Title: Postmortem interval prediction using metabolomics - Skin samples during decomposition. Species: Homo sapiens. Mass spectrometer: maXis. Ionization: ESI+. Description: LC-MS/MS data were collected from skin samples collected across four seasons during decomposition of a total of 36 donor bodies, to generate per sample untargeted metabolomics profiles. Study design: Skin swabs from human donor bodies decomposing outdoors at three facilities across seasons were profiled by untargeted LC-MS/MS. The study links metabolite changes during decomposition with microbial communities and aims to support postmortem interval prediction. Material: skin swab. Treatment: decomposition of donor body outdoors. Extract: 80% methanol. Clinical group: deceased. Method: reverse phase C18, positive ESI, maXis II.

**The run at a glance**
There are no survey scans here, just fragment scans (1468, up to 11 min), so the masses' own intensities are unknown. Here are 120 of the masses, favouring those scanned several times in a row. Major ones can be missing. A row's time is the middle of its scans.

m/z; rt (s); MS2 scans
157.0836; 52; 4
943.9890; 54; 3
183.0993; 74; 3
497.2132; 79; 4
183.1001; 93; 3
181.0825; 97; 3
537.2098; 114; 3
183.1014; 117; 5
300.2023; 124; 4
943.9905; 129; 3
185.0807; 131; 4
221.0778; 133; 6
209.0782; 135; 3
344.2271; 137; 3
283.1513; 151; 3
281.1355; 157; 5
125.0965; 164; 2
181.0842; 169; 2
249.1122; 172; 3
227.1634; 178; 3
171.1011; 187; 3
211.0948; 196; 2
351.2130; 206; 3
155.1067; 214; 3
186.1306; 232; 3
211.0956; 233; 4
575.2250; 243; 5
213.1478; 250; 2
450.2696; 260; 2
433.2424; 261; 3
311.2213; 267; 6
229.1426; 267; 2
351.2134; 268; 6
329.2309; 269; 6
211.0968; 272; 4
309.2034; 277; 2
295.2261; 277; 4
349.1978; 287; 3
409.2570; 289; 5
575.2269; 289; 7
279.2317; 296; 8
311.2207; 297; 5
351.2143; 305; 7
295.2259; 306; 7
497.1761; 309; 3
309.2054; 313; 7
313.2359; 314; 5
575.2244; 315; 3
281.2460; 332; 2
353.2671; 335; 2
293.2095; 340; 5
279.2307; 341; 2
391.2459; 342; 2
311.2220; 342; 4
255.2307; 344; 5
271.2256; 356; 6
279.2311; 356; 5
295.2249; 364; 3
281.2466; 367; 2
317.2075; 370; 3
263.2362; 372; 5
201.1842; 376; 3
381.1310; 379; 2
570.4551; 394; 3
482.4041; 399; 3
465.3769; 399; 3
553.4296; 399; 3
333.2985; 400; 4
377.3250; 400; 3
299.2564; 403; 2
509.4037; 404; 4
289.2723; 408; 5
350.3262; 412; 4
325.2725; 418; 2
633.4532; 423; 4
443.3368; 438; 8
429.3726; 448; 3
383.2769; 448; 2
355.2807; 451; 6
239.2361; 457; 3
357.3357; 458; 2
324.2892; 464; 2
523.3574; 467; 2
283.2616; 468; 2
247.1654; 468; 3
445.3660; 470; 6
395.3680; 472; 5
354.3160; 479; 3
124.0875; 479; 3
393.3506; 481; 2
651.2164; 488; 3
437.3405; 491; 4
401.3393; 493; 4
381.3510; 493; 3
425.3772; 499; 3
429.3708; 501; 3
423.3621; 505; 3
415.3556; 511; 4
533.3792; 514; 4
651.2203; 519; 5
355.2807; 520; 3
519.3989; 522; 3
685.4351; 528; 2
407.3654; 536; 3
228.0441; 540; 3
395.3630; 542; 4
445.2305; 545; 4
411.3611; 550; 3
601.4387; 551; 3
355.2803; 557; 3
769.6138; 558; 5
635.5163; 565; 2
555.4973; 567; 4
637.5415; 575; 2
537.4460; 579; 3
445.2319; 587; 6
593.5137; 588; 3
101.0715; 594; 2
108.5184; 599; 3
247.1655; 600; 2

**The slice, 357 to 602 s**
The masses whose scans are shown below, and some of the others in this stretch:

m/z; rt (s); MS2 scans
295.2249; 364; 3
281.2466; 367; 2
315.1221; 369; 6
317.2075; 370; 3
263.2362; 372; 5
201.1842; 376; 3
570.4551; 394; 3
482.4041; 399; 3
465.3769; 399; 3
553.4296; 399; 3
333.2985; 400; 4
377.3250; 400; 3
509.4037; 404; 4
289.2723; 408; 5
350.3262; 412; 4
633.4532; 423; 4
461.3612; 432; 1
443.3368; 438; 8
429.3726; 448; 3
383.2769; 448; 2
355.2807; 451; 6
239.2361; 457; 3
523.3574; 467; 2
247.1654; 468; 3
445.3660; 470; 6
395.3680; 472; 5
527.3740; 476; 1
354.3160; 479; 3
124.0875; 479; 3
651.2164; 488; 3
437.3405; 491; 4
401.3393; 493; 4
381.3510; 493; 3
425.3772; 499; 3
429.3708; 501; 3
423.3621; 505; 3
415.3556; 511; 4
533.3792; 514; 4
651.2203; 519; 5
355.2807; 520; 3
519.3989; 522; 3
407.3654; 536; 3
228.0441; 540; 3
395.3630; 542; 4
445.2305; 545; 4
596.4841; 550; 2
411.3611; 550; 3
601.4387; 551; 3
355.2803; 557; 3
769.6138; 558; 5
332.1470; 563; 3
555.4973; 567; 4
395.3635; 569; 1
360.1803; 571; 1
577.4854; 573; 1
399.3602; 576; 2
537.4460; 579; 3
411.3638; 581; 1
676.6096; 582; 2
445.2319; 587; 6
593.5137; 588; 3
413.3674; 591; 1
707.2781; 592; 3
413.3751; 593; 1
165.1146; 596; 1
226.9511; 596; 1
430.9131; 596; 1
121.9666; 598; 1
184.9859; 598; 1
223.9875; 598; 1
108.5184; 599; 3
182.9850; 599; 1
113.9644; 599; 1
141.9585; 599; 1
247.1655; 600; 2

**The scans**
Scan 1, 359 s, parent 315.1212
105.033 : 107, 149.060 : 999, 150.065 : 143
[M+H]+ of C18H18O5; best candidate, uncertain: Diethylene glycol dibenzoate, O=C(OCCOCCOC(=O)c1ccccc1)c1ccccc1. A better scan would help confirm this.
Possible structures for C18H18O5 [M+H]+ (probability):
0.59 Diethylene glycol dibenzoate, O=C(OCCOCCOC(=O)c1ccccc1)c1ccccc1
0.41 none of these
Fragment ions:
105.033 = C7H5O+
149.060 = C9H9O2+

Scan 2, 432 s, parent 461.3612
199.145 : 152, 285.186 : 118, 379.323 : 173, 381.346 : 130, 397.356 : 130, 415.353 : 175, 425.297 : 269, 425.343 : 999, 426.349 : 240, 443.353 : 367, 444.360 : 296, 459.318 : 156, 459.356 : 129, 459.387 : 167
Composition C29H49O4+; not identified further.
Fragment ions:
379.323 = C24H43O3+
415.353 = C28H47O2+
425.343 = C29H45O2+
443.353 = C29H47O3+

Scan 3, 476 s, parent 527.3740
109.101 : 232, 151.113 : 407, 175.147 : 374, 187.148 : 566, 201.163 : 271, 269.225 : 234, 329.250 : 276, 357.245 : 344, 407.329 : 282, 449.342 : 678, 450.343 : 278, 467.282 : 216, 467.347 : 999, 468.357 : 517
Composition C33H51O5+; not identified further.
Possible structures for C33H50O5 [M+H]+ (probability):
0.06 COC(=O)C12CCC3(C)C(=CCC4C5(C)CCC(=O)C(C)(C)C5CCC43C)C1CC(C)(C)C(OC(C)=O)C2
0.05 COC(=O)C12CCC(C)=C(C=CC34OC3(C)CCC3C(C)(C)C(OC(C)=O)CCC34C)C1CC(C)(C)CC2
0.89 none of these
Fragment ions:
109.101 = C8H13+
151.113 = C10H15O+
175.147 = C13H19+
187.148 = C14H19+
201.163 = C15H21+
269.225 = C20H29+
329.250 = C22H33O2+
357.245 = C23H33O3+
407.329 = C29H43O+
449.342 = C31H45O2+
467.347 = C31H47O3+

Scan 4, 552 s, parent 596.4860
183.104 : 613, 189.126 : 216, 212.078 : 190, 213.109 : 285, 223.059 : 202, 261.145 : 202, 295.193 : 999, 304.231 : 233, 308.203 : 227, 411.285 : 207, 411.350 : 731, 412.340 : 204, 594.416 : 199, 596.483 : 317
Ion formula probably C35H66NO6+.

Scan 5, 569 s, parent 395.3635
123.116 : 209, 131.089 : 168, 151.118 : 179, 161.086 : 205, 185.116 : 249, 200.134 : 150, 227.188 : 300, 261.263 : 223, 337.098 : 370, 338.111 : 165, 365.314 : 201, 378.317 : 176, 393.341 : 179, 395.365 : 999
Ion formula probably C29H47+. A better scan would help confirm this. Much of the strong signal is not assigned to this ion.

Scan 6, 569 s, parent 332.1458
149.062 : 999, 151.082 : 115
Composition C18H22NO5+; not identified further. A better scan would help confirm this. Much of the strong signal is not assigned to this ion.

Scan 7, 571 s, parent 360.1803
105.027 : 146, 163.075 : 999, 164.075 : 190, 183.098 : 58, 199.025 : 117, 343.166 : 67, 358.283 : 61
Ion formula probably C20H26NO5+. A better scan would help confirm this.
Fragment ions:
163.075 = C10H11O2+

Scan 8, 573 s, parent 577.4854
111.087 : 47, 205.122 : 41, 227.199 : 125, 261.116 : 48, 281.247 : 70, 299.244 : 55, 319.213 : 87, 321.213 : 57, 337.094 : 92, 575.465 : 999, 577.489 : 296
Ion formula probably C36H65O5+. A better scan would help confirm this.

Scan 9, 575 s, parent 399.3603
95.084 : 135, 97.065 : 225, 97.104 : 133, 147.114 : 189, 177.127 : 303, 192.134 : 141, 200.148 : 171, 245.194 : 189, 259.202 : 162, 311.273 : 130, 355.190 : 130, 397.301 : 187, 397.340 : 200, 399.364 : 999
Candidate ion formulas, none certain: C23H47N2O3+ 0.11.

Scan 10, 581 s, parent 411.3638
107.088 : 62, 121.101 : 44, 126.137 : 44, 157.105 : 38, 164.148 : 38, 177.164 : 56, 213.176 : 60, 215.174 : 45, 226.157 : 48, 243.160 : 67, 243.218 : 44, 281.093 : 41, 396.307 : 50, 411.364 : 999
Ion formula probably C29H47O+. A better scan would help confirm this.

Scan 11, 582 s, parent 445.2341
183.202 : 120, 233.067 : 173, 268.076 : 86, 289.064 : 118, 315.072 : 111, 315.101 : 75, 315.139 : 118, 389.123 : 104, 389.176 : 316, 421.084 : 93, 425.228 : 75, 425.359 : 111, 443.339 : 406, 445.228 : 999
Ion formula probably C20H39NaO7P+. A better scan would help confirm this.

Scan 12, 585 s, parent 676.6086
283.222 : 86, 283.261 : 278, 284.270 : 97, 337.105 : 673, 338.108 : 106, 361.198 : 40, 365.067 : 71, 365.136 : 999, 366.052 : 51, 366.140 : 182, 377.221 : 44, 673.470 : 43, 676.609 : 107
Ion formula probably C39H82NO7+.

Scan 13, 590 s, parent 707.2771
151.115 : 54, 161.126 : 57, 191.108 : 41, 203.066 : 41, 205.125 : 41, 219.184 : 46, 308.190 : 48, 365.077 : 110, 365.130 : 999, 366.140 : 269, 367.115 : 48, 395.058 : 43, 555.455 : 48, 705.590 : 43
Ion formula probably C40H44NaO10+. This ion alone may not settle the call.
Fragment ions:
191.108 = C12H15O2+
203.066 = C10H12NaO3+

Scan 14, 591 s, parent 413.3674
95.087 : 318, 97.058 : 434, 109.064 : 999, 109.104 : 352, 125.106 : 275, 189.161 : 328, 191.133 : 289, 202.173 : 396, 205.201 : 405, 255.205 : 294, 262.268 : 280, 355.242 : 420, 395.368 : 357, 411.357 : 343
Low-mass fragments fit 95.087 C7H11+.

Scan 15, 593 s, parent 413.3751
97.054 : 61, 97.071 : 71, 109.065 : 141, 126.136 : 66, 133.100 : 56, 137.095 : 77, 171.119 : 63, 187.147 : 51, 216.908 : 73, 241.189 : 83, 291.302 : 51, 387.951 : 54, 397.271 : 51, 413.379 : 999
Ion formula probably C29H49O+. A better scan would help confirm this.

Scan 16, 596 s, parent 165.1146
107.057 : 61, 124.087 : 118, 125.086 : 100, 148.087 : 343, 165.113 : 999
Ion formula probably C8H13N4+. A better scan would help confirm this.
Fragment ions:
124.087 = C6H10N3+
148.087 = C8H10N3+
165.113 = C8H13N4+ (precursor)

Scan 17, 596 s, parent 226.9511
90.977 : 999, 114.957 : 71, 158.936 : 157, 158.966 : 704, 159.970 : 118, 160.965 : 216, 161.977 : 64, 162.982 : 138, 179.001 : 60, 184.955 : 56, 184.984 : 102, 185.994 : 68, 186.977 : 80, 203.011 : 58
Likely salt cluster ion.

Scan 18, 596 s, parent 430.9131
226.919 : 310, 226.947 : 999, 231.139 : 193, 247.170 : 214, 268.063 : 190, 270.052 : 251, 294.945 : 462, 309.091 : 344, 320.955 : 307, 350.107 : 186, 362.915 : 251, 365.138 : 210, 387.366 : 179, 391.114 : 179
Likely salt cluster ion. A better scan would help confirm this.

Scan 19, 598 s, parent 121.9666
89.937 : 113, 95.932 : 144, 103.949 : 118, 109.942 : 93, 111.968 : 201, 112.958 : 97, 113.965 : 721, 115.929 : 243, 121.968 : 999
Likely inorganic or metal-containing ion. A better scan would help confirm this.

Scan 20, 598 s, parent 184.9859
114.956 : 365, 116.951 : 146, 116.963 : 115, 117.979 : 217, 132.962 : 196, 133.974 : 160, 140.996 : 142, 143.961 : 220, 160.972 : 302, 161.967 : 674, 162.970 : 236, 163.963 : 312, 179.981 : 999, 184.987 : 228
Likely inorganic or metal-containing ion.

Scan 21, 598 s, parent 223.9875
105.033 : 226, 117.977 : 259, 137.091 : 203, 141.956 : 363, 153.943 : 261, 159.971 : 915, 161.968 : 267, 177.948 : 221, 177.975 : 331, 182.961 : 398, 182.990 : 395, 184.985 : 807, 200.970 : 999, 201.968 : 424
Likely inorganic or metal-containing ion. A better scan would help confirm this.

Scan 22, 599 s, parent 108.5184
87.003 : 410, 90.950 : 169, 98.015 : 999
Likely inorganic or metal-containing ion. A better scan would help confirm this.

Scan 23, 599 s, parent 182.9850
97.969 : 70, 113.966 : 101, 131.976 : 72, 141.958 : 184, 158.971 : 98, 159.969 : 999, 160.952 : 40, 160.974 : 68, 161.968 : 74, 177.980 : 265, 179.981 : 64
Likely inorganic or metal-containing ion.

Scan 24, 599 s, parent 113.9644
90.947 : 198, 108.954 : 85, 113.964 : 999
Reads as iron adduct ion (FeC2H4NO+). A better scan would help confirm this.

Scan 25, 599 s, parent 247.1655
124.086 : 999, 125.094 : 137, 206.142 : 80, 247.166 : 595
Composition C12H19N6+; not identified further. A better scan would help confirm this.
Fragment ions:
124.086 = C6H10N3+
206.142 = C10H16N5+
247.166 = C12H19N6+ (precursor)

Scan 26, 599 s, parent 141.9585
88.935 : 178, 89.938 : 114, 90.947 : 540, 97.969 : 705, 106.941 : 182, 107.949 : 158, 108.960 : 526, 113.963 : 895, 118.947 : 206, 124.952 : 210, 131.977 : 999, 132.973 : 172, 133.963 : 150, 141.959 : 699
Likely inorganic or metal-containing ion.

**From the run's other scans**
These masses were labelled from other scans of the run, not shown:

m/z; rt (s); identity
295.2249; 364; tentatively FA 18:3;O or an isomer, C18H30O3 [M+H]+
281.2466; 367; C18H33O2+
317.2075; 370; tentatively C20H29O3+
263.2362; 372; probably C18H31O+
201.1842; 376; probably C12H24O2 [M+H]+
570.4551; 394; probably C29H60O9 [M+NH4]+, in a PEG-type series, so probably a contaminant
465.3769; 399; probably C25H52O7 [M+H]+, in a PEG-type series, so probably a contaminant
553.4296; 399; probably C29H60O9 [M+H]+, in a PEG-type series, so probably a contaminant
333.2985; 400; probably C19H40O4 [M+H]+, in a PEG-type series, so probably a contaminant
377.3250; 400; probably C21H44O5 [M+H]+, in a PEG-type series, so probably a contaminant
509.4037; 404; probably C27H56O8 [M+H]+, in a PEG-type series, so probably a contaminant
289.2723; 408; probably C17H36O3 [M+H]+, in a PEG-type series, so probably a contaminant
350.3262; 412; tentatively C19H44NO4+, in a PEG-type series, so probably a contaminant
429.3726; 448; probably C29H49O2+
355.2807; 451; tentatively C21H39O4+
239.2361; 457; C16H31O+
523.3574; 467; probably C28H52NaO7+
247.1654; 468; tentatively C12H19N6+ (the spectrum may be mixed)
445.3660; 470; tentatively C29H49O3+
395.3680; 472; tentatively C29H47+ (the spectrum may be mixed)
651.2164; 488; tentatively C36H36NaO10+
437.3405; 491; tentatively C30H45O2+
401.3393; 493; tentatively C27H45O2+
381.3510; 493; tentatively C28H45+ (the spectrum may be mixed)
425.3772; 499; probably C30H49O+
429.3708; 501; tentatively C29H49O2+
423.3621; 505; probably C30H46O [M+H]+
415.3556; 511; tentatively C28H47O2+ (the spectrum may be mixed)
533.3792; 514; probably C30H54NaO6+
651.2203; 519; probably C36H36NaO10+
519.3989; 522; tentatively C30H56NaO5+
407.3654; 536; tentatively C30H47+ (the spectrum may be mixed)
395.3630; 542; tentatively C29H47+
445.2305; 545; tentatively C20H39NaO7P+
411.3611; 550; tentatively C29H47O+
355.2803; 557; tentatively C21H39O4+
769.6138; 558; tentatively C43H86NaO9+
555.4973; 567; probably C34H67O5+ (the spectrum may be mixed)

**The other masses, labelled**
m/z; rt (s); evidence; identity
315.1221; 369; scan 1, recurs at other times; tentatively Diethylene glycol dibenzoate, C18H18O5 [M+H]+, usually a lab contaminant (perhaps background, or a peak's tail)
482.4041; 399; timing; probably [M+NH4]+ of the molecule that gives 465.3769 (C25H52O7), in a PEG-type series, so probably a contaminant
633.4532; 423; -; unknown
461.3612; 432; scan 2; C29H49O4+
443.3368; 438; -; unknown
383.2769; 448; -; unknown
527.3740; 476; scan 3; C33H51O5+
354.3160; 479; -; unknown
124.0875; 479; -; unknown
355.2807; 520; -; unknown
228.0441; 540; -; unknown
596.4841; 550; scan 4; tentatively C35H66NO6+
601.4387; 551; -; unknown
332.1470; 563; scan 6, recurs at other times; probably C18H22NO5+ (the spectrum may be mixed) (perhaps background, or a peak's tail)
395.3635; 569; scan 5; tentatively C29H47+ (the spectrum may be mixed)
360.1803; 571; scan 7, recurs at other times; tentatively C20H26NO5+ (perhaps background, or a peak's tail)
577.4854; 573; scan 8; tentatively C36H65O5+
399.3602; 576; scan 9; unknown
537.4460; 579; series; likely a PEG-type polymer or detergent, one of a series with steps of C2H4O
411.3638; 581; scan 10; tentatively C29H47O+
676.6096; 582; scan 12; tentatively C39H82NO7+
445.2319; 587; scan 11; tentatively C20H39NaO7P+
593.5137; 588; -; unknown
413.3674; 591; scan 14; unknown
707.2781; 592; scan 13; tentatively C40H44NaO10+
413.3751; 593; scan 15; tentatively C29H49O+
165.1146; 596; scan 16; tentatively C8H13N4+
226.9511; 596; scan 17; probably a salt cluster ion
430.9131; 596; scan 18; probably a salt cluster ion
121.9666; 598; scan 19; probably an inorganic or metal-containing ion
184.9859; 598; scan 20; probably an inorganic or metal-containing ion
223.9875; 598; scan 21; probably an inorganic or metal-containing ion
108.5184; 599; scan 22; probably an inorganic or metal-containing ion
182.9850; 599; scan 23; probably an inorganic or metal-containing ion
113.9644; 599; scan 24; probably an iron adduct ion
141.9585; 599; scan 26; probably an inorganic or metal-containing ion
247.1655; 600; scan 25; probably C12H19N6+

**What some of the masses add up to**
- At 399 s, 2 masses probably come from one molecule, C25H52O7, in a PEG-type series, so probably a contaminant: 465.3769 [M+H]+ and 482.4041 [M+NH4]+.